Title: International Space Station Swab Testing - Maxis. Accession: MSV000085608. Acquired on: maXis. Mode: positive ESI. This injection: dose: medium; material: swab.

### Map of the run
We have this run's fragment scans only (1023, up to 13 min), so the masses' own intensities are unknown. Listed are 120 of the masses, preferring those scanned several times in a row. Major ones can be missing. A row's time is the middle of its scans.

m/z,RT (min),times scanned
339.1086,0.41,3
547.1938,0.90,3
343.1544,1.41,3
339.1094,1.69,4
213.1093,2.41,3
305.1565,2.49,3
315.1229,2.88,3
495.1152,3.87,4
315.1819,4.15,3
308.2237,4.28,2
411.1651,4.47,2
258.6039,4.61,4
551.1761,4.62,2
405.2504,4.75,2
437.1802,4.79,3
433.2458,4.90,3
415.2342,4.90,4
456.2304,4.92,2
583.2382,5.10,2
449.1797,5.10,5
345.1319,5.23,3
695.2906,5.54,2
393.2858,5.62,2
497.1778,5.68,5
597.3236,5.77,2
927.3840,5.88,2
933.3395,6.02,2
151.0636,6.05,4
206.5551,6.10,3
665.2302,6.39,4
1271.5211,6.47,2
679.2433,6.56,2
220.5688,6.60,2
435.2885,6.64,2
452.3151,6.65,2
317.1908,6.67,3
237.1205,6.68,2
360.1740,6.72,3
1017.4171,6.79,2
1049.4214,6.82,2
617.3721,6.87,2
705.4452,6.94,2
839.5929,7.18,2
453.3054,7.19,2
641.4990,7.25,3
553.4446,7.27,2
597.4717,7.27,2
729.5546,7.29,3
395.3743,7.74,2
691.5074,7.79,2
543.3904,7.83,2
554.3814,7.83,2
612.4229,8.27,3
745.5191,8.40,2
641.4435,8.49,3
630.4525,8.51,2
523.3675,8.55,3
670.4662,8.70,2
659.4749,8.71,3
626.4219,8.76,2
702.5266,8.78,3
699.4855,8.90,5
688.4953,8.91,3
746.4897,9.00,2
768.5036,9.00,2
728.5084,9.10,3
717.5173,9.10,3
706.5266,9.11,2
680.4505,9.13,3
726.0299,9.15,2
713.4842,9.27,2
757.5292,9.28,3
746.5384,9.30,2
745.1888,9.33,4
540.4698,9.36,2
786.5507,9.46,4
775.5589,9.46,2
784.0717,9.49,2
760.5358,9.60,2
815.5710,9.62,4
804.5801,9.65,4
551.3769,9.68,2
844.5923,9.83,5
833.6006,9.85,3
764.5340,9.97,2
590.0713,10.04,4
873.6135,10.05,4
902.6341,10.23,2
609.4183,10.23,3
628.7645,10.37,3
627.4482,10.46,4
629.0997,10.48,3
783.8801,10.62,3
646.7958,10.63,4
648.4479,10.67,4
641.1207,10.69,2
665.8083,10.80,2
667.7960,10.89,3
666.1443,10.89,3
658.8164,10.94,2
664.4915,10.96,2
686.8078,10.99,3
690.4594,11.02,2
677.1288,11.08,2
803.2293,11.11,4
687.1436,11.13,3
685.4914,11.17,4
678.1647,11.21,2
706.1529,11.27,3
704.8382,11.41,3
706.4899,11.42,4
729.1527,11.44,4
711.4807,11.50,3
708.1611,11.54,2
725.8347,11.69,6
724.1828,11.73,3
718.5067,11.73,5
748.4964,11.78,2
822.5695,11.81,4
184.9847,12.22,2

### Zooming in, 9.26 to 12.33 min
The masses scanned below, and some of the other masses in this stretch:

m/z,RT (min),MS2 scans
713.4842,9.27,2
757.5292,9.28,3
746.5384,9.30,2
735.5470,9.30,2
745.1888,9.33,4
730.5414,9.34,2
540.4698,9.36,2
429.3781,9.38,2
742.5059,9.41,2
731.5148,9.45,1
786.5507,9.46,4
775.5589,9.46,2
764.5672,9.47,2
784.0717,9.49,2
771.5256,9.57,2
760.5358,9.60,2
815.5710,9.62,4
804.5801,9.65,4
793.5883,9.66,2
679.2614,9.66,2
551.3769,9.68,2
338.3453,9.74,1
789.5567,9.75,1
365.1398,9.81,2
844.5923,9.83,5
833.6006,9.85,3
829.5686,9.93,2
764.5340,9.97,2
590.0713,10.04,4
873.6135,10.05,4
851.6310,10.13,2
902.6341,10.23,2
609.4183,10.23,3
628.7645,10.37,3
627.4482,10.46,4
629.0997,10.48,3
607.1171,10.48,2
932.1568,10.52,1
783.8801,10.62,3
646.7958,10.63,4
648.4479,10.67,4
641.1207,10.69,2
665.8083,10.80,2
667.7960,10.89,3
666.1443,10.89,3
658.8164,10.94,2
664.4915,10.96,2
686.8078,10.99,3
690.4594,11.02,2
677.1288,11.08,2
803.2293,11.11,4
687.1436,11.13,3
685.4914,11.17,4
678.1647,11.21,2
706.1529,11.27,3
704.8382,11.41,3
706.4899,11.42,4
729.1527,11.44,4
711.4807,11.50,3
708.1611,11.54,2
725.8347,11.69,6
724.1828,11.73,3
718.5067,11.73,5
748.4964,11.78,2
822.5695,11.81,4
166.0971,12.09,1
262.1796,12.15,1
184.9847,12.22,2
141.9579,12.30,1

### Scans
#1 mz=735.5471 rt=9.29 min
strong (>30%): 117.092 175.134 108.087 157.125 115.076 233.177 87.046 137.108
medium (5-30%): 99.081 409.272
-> By mass alone: 157.125 C9H17O2+, 87.046 C4H7O2+. No formula scored well. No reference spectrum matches.

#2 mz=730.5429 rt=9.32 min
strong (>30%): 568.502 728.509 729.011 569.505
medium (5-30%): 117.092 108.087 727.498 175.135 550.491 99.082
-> No formula scored well. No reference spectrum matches.

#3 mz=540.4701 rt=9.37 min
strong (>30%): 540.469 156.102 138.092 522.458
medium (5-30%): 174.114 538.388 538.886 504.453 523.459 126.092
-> Likely the lipid Cer 32:2;O4 (C32H61NO5, [M+H]+). Confidence 0.83.
Peak assignments:
- 540.469 C32H62NO5+ precursor
- 522.458 C32H60NO4+ loss of H2O
- 174.114 C8H16NO3+
- 156.102 C8H14NO2+
- 138.092 C8H12NO+
- 126.092 C7H12NO+

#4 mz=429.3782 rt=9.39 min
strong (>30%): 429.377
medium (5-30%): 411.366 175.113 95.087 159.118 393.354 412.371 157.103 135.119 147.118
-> [M+H]+ of C29H48O2; a weak lead is CCC(CCC(C)C1CCC2C3C(=O)C=C4CC(O)CCC4(C)C3CCC12C)C(C)C or something close to it. Confidence 0.51. Likely class: Steroids and steroid derivatives.
Peak assignments:
- 429.377 C29H49O2+ precursor
- 411.366 C29H47O+ loss of H2O
- 393.354 C29H45+ loss of 2 H2O
- 175.113 C12H15O+
- 159.118 C12H15+
- 157.103 C12H13+
- 147.118 C11H15+
- 135.119 C10H15+
- 95.087 C7H11+
Structure candidates for C29H48O2 [M+H]+, most likely first:
- CCC(CCC(C)C1CCC2C3C(=O)C=C4CC(O)CCC4(C)C3CCC12C)C(C)C: 0.35
- CCC(CCC(C)C1CCC2C3C(C=O)=C4CC(O)CCC4(C)C3CCC12C)C(C)C: 0.07
- Stigmastane-3,6-dione, CCC(CCC(C)C1CCC2C3CC(=O)C4CC(=O)CCC4(C)C3CCC12C)C(C)C: 0.05
- not listed: 0.53

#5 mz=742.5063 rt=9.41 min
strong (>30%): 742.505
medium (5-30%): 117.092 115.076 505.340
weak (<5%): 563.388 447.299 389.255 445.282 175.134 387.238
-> Candidate ion formulas, none certain: C40H72NO11+, score 0.11. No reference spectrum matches.

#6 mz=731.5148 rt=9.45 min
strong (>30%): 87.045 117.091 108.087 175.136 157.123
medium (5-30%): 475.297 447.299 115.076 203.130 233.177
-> By mass alone: 87.045 C4H7O2+. No formula scored well. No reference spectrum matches.

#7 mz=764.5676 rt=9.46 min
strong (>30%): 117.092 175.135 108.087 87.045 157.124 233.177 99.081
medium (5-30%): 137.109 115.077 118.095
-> By mass alone: 137.109 C8H13N2+, 87.045 C4H7O2+. No formula scored well. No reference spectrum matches.

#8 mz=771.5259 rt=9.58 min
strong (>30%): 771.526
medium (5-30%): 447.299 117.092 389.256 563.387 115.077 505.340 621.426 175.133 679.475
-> No formula scored well. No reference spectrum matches.

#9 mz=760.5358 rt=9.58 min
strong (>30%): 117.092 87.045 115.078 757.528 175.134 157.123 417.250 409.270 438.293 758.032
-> By mass alone: 115.078 C6H11O2+, 87.045 C4H7O2+. No formula scored well. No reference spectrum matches.

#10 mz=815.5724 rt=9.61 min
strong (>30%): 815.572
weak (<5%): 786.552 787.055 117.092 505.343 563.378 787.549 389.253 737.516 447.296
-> Precursor loses C2H4 to 787.549. No formula scored well. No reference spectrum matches.

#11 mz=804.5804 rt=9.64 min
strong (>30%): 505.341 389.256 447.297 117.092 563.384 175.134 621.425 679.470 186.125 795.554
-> No formula scored well. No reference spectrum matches.

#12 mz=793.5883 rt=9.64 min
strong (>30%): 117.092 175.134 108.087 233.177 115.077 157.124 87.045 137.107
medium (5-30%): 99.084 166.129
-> By mass alone: 157.124 C9H17O2+, 87.045 C4H7O2+. No formula scored well. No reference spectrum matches.

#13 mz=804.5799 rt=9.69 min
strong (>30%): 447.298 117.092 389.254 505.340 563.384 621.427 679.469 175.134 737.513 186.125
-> No formula scored well. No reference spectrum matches.

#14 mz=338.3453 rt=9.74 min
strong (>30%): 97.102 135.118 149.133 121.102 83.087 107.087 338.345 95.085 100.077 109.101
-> Likely formula C22H43NO ([M+H]+, ion C22H44NO+). Confidence 0.97. Likely class: Fatty Acyls.
Peak assignments:
- 338.345 C22H44NO+ precursor
- 149.133 C11H17+
- 135.118 C10H15+
- 121.102 C9H13+
- 109.101 C8H13+
- 107.087 C8H11+
- 100.077 C5H10NO+
- 97.102 C7H13+
- 95.085 C7H11+
- 83.087 C6H11+

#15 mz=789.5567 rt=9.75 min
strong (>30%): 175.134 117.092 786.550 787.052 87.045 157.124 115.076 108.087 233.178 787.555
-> By mass alone: 87.045 C4H7O2+. No formula scored well. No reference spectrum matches.

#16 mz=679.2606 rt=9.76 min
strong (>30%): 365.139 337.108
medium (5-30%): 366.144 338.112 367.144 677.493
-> Candidate ion formulas, none certain: C33H43O15+, score 0.45. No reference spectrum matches.

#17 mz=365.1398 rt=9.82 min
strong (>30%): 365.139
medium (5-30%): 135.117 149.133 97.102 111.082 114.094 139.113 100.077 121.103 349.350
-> By mass alone: 121.103 C9H13+, 97.102 C7H13+. Candidate ion formulas, none certain: C22H22ClN2O+, score 0.12. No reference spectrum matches.

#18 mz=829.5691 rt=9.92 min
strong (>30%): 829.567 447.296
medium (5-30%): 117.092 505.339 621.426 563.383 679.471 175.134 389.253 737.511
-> No formula scored well. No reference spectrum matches.

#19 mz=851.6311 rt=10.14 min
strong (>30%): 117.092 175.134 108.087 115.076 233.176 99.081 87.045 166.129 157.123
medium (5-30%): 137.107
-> By mass alone: 87.045 C4H7O2+. No formula scored well. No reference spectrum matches.

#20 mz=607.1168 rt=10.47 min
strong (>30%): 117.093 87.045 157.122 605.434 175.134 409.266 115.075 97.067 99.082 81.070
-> By mass alone: 97.067 C6H9O+, 87.045 C4H7O2+. No formula scored well. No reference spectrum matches.

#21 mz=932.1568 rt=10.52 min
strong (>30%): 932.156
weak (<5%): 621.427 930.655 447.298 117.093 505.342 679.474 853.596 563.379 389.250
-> By mass alone: 117.093 C6H13O2+. No formula scored well. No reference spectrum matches.

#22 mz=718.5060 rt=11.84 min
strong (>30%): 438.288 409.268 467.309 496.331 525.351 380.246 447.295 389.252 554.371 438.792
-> Candidate ion formulas, none certain: C38H73NO9P+, score 0.14. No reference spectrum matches.

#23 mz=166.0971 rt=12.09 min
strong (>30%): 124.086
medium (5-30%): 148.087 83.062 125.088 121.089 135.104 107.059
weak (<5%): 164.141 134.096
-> Likely formula C8H11N3O ([M+H]+, ion C8H12N3O+). Confidence 0.98.
Peak assignments:
- 148.087 C8H10N3+ loss of H2O
- 124.086 C6H10N3+ loss of C2H2O
- 83.062 C4H7N2+ loss of C4H5NO

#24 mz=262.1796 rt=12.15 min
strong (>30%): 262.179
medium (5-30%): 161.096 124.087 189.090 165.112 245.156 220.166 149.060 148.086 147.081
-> Likely formula C16H23NO2 ([M+H]+, ion C16H24NO2+). Confidence 0.82.
Peak assignments:
- 262.179 C16H24NO2+ precursor
- 245.156 C16H21O2+ loss of NH3
- 189.090 C12H13O2+ loss of C4H11N
- 161.096 C11H13O+ loss of C5H11NO
- 149.060 C9H9O2+ loss of C7H15N
- 147.081 C10H11O+ loss of C6H13NO

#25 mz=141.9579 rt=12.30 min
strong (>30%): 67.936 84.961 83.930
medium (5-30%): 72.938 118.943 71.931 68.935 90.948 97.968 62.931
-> Reads as inorganic or metal-containing ion. Confidence 0.80.

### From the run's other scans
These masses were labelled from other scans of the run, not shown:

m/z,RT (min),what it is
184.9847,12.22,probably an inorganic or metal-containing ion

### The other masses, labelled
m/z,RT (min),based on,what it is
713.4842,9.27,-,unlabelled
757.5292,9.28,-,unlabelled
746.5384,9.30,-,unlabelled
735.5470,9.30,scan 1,unlabelled
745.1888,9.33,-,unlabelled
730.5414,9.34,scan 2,unlabelled
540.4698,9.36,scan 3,"likely Cer 32:2;O4, C32H61NO5 [M+H]+"
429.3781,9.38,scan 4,"tentatively CCC(CCC(C)C1CCC2C3C(=O)C=C4CC(O)CCC4(C)C3CCC12C)C(C)C or an isomer, C29H48O2 [M+H]+"
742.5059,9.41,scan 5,unlabelled
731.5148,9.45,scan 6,unlabelled
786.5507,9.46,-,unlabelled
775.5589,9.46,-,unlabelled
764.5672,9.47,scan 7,unlabelled
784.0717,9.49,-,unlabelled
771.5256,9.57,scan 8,unlabelled
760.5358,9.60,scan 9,unlabelled
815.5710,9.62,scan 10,unlabelled
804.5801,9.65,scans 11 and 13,unlabelled
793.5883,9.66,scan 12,unlabelled
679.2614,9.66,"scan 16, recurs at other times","unlabelled (perhaps background, or a peak's tail)"
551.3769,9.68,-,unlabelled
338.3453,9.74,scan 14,probably C22H43NO [M+H]+
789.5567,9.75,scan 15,unlabelled
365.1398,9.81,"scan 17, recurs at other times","unlabelled (perhaps background, or a peak's tail)"
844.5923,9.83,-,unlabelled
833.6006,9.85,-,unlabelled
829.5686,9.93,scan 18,unlabelled
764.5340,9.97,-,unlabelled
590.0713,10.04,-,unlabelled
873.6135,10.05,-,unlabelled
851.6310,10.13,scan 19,unlabelled
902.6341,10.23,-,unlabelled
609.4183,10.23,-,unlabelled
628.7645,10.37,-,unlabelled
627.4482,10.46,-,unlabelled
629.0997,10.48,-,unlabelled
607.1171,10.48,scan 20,unlabelled
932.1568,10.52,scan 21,unlabelled
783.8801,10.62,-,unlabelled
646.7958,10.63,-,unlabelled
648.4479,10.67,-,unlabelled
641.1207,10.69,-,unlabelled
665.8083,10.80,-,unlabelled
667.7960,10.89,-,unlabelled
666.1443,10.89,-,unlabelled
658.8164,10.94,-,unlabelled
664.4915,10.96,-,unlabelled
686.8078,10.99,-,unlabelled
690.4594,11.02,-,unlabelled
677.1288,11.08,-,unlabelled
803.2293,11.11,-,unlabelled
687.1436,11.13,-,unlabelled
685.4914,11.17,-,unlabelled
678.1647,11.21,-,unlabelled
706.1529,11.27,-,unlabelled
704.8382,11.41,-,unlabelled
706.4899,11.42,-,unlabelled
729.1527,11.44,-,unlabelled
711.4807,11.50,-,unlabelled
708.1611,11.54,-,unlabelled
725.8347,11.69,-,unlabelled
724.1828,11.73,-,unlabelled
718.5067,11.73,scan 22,unlabelled
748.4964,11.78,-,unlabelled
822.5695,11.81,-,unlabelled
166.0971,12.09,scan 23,probably C8H11N3O [M+H]+
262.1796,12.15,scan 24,probably C16H23NO2 [M+H]+
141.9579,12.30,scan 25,probably an inorganic or metal-containing ion